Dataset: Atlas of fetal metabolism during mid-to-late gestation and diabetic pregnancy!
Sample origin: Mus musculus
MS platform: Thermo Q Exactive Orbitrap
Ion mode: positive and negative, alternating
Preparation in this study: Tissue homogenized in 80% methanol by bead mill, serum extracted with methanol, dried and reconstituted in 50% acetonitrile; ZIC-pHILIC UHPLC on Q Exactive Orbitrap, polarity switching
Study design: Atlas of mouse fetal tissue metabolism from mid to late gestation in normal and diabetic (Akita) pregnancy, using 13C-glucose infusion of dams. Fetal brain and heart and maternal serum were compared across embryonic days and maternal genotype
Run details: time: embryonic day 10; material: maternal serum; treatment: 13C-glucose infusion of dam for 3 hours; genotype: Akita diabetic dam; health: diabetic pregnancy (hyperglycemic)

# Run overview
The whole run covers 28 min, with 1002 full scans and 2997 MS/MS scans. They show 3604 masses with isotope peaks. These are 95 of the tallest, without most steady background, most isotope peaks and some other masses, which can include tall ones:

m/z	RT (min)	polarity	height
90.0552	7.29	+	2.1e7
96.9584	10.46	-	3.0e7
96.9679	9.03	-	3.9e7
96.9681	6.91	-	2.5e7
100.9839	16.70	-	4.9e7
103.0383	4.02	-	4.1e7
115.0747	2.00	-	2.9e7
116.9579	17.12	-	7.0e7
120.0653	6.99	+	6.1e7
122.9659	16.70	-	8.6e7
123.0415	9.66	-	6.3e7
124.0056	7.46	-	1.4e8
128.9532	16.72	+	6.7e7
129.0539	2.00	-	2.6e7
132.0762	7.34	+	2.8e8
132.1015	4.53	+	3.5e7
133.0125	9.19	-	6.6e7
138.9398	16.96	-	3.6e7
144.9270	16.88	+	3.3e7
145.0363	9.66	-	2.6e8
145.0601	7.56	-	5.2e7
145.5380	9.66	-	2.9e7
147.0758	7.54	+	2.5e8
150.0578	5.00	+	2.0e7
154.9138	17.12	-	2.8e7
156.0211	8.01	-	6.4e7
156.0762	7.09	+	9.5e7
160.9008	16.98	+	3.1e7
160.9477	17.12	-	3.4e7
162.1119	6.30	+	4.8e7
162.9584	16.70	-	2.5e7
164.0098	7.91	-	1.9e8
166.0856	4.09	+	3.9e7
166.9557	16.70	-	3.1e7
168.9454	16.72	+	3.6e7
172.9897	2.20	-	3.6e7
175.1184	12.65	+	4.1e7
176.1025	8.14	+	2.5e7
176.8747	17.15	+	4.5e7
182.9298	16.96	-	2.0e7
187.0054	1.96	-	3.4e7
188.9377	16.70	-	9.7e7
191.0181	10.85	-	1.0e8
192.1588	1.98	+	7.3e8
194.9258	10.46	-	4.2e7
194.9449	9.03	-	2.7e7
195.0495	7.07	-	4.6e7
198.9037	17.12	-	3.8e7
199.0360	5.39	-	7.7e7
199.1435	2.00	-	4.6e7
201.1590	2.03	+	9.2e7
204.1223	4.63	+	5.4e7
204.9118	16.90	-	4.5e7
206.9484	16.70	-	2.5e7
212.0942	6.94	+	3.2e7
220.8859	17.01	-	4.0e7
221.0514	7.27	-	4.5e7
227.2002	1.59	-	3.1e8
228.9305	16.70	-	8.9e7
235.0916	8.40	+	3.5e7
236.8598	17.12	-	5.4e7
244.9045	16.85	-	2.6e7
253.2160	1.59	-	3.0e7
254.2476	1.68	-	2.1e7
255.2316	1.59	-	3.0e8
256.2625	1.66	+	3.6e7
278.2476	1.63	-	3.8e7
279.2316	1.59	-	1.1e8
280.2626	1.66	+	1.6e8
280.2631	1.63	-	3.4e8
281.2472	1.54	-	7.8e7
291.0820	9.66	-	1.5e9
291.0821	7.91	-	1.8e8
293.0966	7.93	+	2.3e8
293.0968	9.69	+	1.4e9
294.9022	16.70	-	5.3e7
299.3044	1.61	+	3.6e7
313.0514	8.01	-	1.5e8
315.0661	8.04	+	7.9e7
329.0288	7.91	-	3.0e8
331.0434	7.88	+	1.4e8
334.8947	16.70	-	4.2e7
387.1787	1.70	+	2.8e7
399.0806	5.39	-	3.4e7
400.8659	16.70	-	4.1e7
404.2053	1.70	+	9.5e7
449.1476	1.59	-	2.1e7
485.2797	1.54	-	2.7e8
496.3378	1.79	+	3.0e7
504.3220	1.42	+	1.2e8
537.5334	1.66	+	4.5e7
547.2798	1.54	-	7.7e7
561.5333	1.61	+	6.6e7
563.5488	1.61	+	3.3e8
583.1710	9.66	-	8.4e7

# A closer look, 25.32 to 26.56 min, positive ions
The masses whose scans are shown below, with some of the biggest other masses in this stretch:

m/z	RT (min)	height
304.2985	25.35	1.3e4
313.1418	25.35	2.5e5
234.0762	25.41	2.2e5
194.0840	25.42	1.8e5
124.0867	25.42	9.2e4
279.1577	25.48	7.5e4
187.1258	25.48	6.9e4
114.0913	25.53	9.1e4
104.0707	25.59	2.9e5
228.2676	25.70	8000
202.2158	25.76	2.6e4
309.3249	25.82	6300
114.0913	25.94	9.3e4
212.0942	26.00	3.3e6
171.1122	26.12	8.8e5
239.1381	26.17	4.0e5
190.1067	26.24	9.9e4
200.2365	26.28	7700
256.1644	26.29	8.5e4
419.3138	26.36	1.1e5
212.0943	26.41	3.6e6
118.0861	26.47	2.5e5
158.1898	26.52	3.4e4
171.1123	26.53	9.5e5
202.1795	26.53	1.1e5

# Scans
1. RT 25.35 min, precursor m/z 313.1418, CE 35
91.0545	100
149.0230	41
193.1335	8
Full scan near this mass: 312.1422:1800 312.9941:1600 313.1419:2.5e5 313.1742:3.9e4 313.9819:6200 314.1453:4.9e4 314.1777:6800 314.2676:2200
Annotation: [M+H]+ of C19H20O4; probably Benzyl butyl phthalate, CCCCOC(=O)c1ccccc1C(=O)OCc1ccccc1 or a near isomer. Class: Benzene and substituted derivatives.
Assigned peaks: m/z 91.0545 C7H7+; m/z 149.0230 C8H5O3+

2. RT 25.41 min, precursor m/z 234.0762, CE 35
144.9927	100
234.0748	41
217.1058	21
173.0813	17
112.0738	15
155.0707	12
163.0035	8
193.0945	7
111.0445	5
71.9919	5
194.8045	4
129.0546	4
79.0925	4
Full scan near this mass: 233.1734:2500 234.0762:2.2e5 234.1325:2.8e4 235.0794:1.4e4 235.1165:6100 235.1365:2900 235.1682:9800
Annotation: [M+Na]+ of C7H17NO4S; best candidate, uncertain: C[N+](C)(CCO)CCCS(=O)(=O)[O-]. Class: Organic sulfonic acids and derivatives.
Assigned peaks: m/z 111.0445 C6H7O2+; m/z 112.0738 C4H11NNaO+; m/z 129.0546 C6H9O3+; m/z 144.9927 C3H6NaO3S+ (C4H11NO lost); m/z 163.0035 C3H8NaO4S+ (C4H9N lost); m/z 234.0748 C7H17NNaO4S+ (precursor)
Possible structures for C7H17NO4S [M+Na]+ (probability): C[N+](C)(CCO)CCCS(=O)(=O)[O-] 0.58; not listed 0.42

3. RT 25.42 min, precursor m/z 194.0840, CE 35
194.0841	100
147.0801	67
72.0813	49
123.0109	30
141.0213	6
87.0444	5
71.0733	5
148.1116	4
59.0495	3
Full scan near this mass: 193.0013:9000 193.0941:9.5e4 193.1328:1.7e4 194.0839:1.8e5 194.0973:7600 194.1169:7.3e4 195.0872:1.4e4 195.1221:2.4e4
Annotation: C7H16NO3S+; most likely C7H17NO4S as [M+H-H2O]+. No structure assigned. This scan alone may not settle the call.
Assigned peaks: m/z 59.0495 C3H7O+; m/z 72.0813 C4H10N+; m/z 87.0444 C4H7O2+; m/z 123.0109 C3H7O3S+ (C4H9N lost); m/z 194.0841 C7H16NO3S+ (precursor)
Possible structures for C7H17NO4S [M+H-H2O]+ (probability): 3-[2-hydroxypropyl(methyl)amino]propane-1-sulfonic acid, CC(O)CN(C)CCCS(=O)(=O)O 0.32; not listed 0.68

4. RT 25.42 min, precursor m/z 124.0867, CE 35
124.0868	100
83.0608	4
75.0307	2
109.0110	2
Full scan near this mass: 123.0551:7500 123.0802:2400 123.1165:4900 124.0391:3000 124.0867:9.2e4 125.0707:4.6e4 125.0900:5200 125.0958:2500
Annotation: Best ion formula, uncertain: C6H10N3+. May be an in-source fragment.

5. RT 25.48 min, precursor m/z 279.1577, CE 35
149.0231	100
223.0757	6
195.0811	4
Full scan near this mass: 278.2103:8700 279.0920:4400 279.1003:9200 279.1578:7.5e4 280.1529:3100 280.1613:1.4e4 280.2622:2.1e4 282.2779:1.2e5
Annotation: Tentatively Dibutyl phthalate, CCCCOC(=O)c1ccccc1C(=O)OCCCC or a related isomer (C16H22O4, [M+H]+). Class: Benzene and substituted derivatives.
Assigned peaks: m/z 149.0231 C8H5O3+; m/z 195.0811 C14H11O+

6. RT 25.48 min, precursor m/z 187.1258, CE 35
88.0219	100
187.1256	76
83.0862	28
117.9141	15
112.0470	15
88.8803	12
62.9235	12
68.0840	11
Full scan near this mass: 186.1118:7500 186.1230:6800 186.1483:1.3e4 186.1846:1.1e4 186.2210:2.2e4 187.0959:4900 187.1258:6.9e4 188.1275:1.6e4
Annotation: Likely 3-cyclohexyl-1,1-dimethylthiourea, CN(C)C(=S)NC1CCCCC1 (C9H18N2S, [M+H]+). This scan alone may not settle the call.
Assigned peaks: m/z 83.0862 C6H11+ from *C1CCCCC1; m/z 88.0219 C3H6NS+ (C6H13N lost); m/z 187.1256 C9H19N2S+ (precursor)
Possible structures for C9H18N2S [M+H]+ (probability): 3-cyclohexyl-1,1-dimethylthiourea, CN(C)C(=S)NC1CCCCC1 0.73; not listed 0.27

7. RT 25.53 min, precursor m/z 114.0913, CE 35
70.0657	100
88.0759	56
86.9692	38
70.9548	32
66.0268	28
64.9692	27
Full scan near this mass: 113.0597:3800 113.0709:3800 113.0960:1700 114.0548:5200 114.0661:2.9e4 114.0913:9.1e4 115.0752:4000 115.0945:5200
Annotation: C6H12NO+; most likely C6H11NO as [M+H]+. No structure assigned. This scan alone may not settle the call.
Assigned peaks: m/z 70.0657 C4H8N+ (C2H4O lost); m/z 88.0759 C4H10NO+ (C2H2 lost)
Possible structures for C6H13NO2 [M+H-H2O]+ (probability): 4-(2-Hydroxyethyl)morpholine, OCCN1CCOCC1 0.13; not listed 0.87

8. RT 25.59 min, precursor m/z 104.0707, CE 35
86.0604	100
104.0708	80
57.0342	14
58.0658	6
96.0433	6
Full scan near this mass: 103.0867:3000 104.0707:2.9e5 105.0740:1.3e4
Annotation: [M+H]+ of C4H9NO2; best candidate, uncertain: 3-aminoisobutanoic acid, CC(CN)C(=O)O.
Assigned peaks: m/z 57.0342 C3H5O+ (CH5NO lost); m/z 58.0658 C3H8N+ (CH2O2 lost); m/z 86.0604 C4H8NO+ (H2O lost); m/z 104.0708 C4H10NO2+ (precursor)
Possible structures for C4H9NO2 [M+H]+ (probability): 3-aminoisobutanoic acid, CC(CN)C(=O)O 0.62; not listed 0.38

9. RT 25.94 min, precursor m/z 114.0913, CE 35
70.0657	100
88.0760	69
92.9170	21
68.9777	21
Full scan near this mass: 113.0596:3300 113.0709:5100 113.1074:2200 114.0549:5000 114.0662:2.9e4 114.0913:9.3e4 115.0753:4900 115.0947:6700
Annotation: Composition C6H12NO+; not identified further.
Assigned peaks: m/z 70.0657 C4H8N+ (C2H4O lost); m/z 88.0760 C4H10NO+ (C2H2 lost)
Possible structures for C6H11NO [M+H]+ (probability): 2,4,5-trimethyl-2,5-dihydro-1,3-oxazole, CC1=NC(C)OC1C 0.26; not listed 0.74

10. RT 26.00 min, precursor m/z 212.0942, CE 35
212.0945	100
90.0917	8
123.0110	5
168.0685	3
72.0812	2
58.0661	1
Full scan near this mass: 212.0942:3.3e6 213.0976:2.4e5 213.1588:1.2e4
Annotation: Composition C7H18NO4S+; not identified further. Class: Organic sulfonic acids and derivatives.
Assigned peaks: m/z 58.0661 C3H8N+; m/z 72.0812 C4H10N+; m/z 90.0917 C4H12NO+; m/z 123.0110 C3H7O3S+ (C4H11NO lost); m/z 168.0685 C5H14NO3S+ (C2H4O lost); m/z 212.0945 C7H18NO4S+ (precursor)

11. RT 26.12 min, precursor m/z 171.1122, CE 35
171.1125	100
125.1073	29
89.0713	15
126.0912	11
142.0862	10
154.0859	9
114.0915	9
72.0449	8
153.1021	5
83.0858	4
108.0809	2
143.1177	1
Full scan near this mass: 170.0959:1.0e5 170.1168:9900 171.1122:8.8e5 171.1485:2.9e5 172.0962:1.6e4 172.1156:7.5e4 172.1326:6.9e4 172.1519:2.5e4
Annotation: Composition C8H15N2O2+; not identified further.
Assigned peaks: m/z 72.0449 C3H6NO+ (C5H9NO lost); m/z 83.0858 C6H11+ (C2H4N2O2 lost); m/z 89.0713 C3H9N2O+ (C5H6O lost); m/z 108.0809 C7H10N+ (CH5NO2 lost); m/z 114.0915 C6H12NO+ (C2H3NO lost); m/z 125.1073 C7H13N2+ (CH2O2 lost); m/z 126.0912 C7H12NO+ (CH3NO lost); m/z 142.0862 C7H12NO2+ (CH3N lost); m/z 143.1177 C7H15N2O+ (CO lost); m/z 153.1021 C8H13N2O+ (H2O lost); m/z 154.0859 C8H12NO2+ (NH3 lost); m/z 171.1125 C8H15N2O2+ (precursor)
Possible structures for C8H14N2O2 [M+H]+ (probability): 1,5-diazecane-2,6-dione, O=C1CCCCNC(=O)CCN1 0.10; not listed 0.90

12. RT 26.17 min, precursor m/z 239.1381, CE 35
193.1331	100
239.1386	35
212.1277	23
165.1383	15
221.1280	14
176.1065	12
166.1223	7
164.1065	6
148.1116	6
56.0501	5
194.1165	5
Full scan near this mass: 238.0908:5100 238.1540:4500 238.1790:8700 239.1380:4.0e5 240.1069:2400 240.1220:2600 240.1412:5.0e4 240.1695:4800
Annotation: Composition C12H19N2O3+; not identified further. Class: Carboxylic acids and derivatives.
Assigned peaks: m/z 56.0501 C3H6N+; m/z 148.1116 C10H14N+ (C2H5NO3 lost); m/z 164.1065 C10H14NO+ (C2H5NO2 lost); m/z 165.1383 C10H17N2+ (C2H2O3 lost); m/z 166.1223 C10H16NO+ (C2H3NO2 lost); m/z 176.1065 C11H14NO+ (CH5NO2 lost); m/z 193.1331 C11H17N2O+ (CH2O2 lost); m/z 194.1165 C11H16NO2+ (CH3NO lost); m/z 212.1277 C11H18NO3+ (HCN lost); m/z 221.1280 C12H17N2O2+ (H2O lost); m/z 239.1386 C12H19N2O3+ (precursor)
Possible structures for C12H18N2O3 [M+H]+ (probability): O=C(O)C1C2CNCC(C2)C2CCCC(=O)N21 0.04; 2-amino-6-(2-formyl-5-methylpyrrol-1-yl)hexanoic acid, Cc1ccc(C=O)n1CCCCC(N)C(=O)O (in silico) 0.04; O=C(O)C1CC2(CN1)CC1(CCCC1)NC2=O 0.03; not listed 0.89

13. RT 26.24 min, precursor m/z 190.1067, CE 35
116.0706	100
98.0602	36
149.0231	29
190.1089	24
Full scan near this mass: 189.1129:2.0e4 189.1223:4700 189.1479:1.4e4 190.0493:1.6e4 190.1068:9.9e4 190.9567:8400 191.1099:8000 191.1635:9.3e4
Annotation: Composition C8H16NO4+; not identified further.
Assigned peaks: m/z 98.0602 C5H8NO+ (C3H8O3 lost); m/z 116.0706 C5H10NO2+ (C3H6O2 lost); m/z 190.1089 C8H16NO4+ (precursor)

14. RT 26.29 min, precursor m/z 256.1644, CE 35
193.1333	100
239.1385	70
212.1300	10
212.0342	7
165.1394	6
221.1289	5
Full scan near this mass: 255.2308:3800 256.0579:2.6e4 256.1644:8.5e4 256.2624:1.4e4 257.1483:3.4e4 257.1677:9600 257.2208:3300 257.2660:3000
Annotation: C12H22N3O3+; most likely C12H18N2O3 as [M+NH4]+. No structure assigned.
Assigned peaks: m/z 165.1394 C10H17N2+ (C2H5NO3 lost); m/z 193.1333 C11H17N2O+ (CH5NO2 lost); m/z 221.1289 C12H17N2O2+ (H2O + NH3 lost); m/z 239.1385 C12H19N2O3+ (NH3 lost)

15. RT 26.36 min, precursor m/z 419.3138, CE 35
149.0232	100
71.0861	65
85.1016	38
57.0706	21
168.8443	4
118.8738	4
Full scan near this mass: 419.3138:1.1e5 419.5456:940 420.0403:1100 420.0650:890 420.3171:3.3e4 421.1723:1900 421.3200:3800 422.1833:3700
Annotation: Formula only (level 4): ion C26H43O4+; adduct uncertain.
Assigned peaks: m/z 57.0706 C4H9+; m/z 71.0861 C5H11+; m/z 85.1016 C6H13+; m/z 149.0232 C8H5O3+

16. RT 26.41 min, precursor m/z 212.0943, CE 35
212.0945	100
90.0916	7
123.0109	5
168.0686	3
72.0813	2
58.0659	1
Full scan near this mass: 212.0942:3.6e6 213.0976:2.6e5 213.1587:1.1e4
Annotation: Composition C7H18NO4S+; not identified further. Class: Organic sulfonic acids and derivatives.
Assigned peaks: m/z 58.0659 C3H8N+; m/z 72.0813 C4H10N+; m/z 90.0916 C4H12NO+; m/z 123.0109 C3H7O3S+ (C4H11NO lost); m/z 168.0686 C5H14NO3S+ (C2H4O lost); m/z 212.0945 C7H18NO4S+ (precursor)

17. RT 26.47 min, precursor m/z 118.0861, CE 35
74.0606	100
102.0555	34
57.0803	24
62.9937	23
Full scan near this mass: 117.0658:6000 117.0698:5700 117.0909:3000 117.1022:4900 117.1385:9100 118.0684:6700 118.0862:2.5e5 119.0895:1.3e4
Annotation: Composition C5H12NO2+; not identified further.
Assigned peaks: m/z 74.0606 C3H8NO+ (C2H4O lost); m/z 102.0555 C4H8NO2+ (CH4 lost)

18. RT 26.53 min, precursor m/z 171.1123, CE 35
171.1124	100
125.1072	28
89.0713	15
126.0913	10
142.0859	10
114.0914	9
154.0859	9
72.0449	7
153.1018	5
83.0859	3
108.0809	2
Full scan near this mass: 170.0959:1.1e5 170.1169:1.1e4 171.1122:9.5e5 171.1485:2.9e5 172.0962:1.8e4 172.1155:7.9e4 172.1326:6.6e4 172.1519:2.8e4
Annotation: Composition C8H15N2O2+; not identified further.
Assigned peaks: m/z 72.0449 C3H6NO+ (C5H9NO lost); m/z 83.0859 C6H11+ (C2H4N2O2 lost); m/z 89.0713 C3H9N2O+ (C5H6O lost); m/z 108.0809 C7H10N+ (CH5NO2 lost); m/z 114.0914 C6H12NO+ (C2H3NO lost); m/z 125.1072 C7H13N2+ (CH2O2 lost); m/z 126.0913 C7H12NO+ (CH3NO lost); m/z 142.0859 C7H12NO2+ (CH3N lost); m/z 153.1018 C8H13N2O+ (H2O lost); m/z 154.0859 C8H12NO2+ (NH3 lost); m/z 171.1124 C8H15N2O2+ (precursor)
Possible structures for C8H14N2O2 [M+H]+ (probability): 1,5-diazecane-2,6-dione, O=C1CCCCNC(=O)CCN1 0.10; not listed 0.90

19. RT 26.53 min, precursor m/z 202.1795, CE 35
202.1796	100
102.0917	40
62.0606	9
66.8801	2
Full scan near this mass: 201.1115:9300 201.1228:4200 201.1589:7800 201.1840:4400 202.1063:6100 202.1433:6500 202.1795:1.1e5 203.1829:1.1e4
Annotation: Composition C11H24NO2+; not identified further.
Assigned peaks: m/z 62.0606 C2H8NO+; m/z 102.0917 C5H12NO+; m/z 202.1796 C11H24NO2+ (precursor)
Possible structures for C11H23NO2 [M+H]+ (probability): 4-Hydroxy-1-(2-hydroxyethyl)-2,2,6,6-tetramethylpiperidine, CC1(C)CC(O)CC(C)(C)N1CCO 0.24; not listed 0.76

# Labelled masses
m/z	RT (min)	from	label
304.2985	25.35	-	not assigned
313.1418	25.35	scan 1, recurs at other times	likely Benzyl butyl phthalate or an isomer, C19H20O4 [M+H]+, usually a lab contaminant (perhaps background, or a peak's tail)
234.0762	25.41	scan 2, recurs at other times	tentatively C[N+](C)(CCO)CCCS(=O)(=O)[O-], C7H17NO4S [M+Na]+, usually a lab contaminant (perhaps background, or a peak's tail)
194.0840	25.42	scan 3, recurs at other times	probably C7H17NO4S [M+H-H2O]+ (perhaps background, or a peak's tail)
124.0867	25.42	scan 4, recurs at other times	tentatively C6H10N3+ (perhaps background, or a peak's tail)
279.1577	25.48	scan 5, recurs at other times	tentatively Dibutyl phthalate or an isomer, C16H22O4 [M+H]+, usually a lab contaminant (perhaps background, or a peak's tail)
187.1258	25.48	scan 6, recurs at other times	likely 3-cyclohexyl-1,1-dimethylthiourea, C9H18N2S [M+H]+ (perhaps background, or a peak's tail)
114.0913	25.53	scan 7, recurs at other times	probably C6H11NO [M+H]+ (perhaps background, or a peak's tail)
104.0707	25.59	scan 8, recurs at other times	tentatively 3-aminoisobutanoic acid, C4H9NO2 [M+H]+ (perhaps background, or a peak's tail)
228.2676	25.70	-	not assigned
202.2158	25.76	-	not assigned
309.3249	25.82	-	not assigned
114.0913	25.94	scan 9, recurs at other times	C6H12NO+ (perhaps background, or a peak's tail)
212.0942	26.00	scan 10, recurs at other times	C7H18NO4S+ (perhaps background, or a peak's tail)
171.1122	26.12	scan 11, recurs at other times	C8H15N2O2+ (perhaps background, or a peak's tail)
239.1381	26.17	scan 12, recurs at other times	C12H19N2O3+ (perhaps background, or a peak's tail)
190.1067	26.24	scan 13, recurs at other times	C8H16NO4+ (perhaps background, or a peak's tail)
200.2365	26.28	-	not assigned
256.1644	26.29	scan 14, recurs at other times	probably C12H18N2O3 [M+NH4]+ (perhaps background, or a peak's tail)
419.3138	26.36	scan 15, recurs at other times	C26H43O4+ (perhaps background, or a peak's tail)
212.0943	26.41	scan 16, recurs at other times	C7H18NO4S+ (perhaps background, or a peak's tail)
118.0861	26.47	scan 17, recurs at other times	C5H12NO2+ (perhaps background, or a peak's tail)
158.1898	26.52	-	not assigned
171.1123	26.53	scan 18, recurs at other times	C8H15N2O2+ (perhaps background, or a peak's tail)
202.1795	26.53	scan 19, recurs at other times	C11H24NO2+ (perhaps background, or a peak's tail)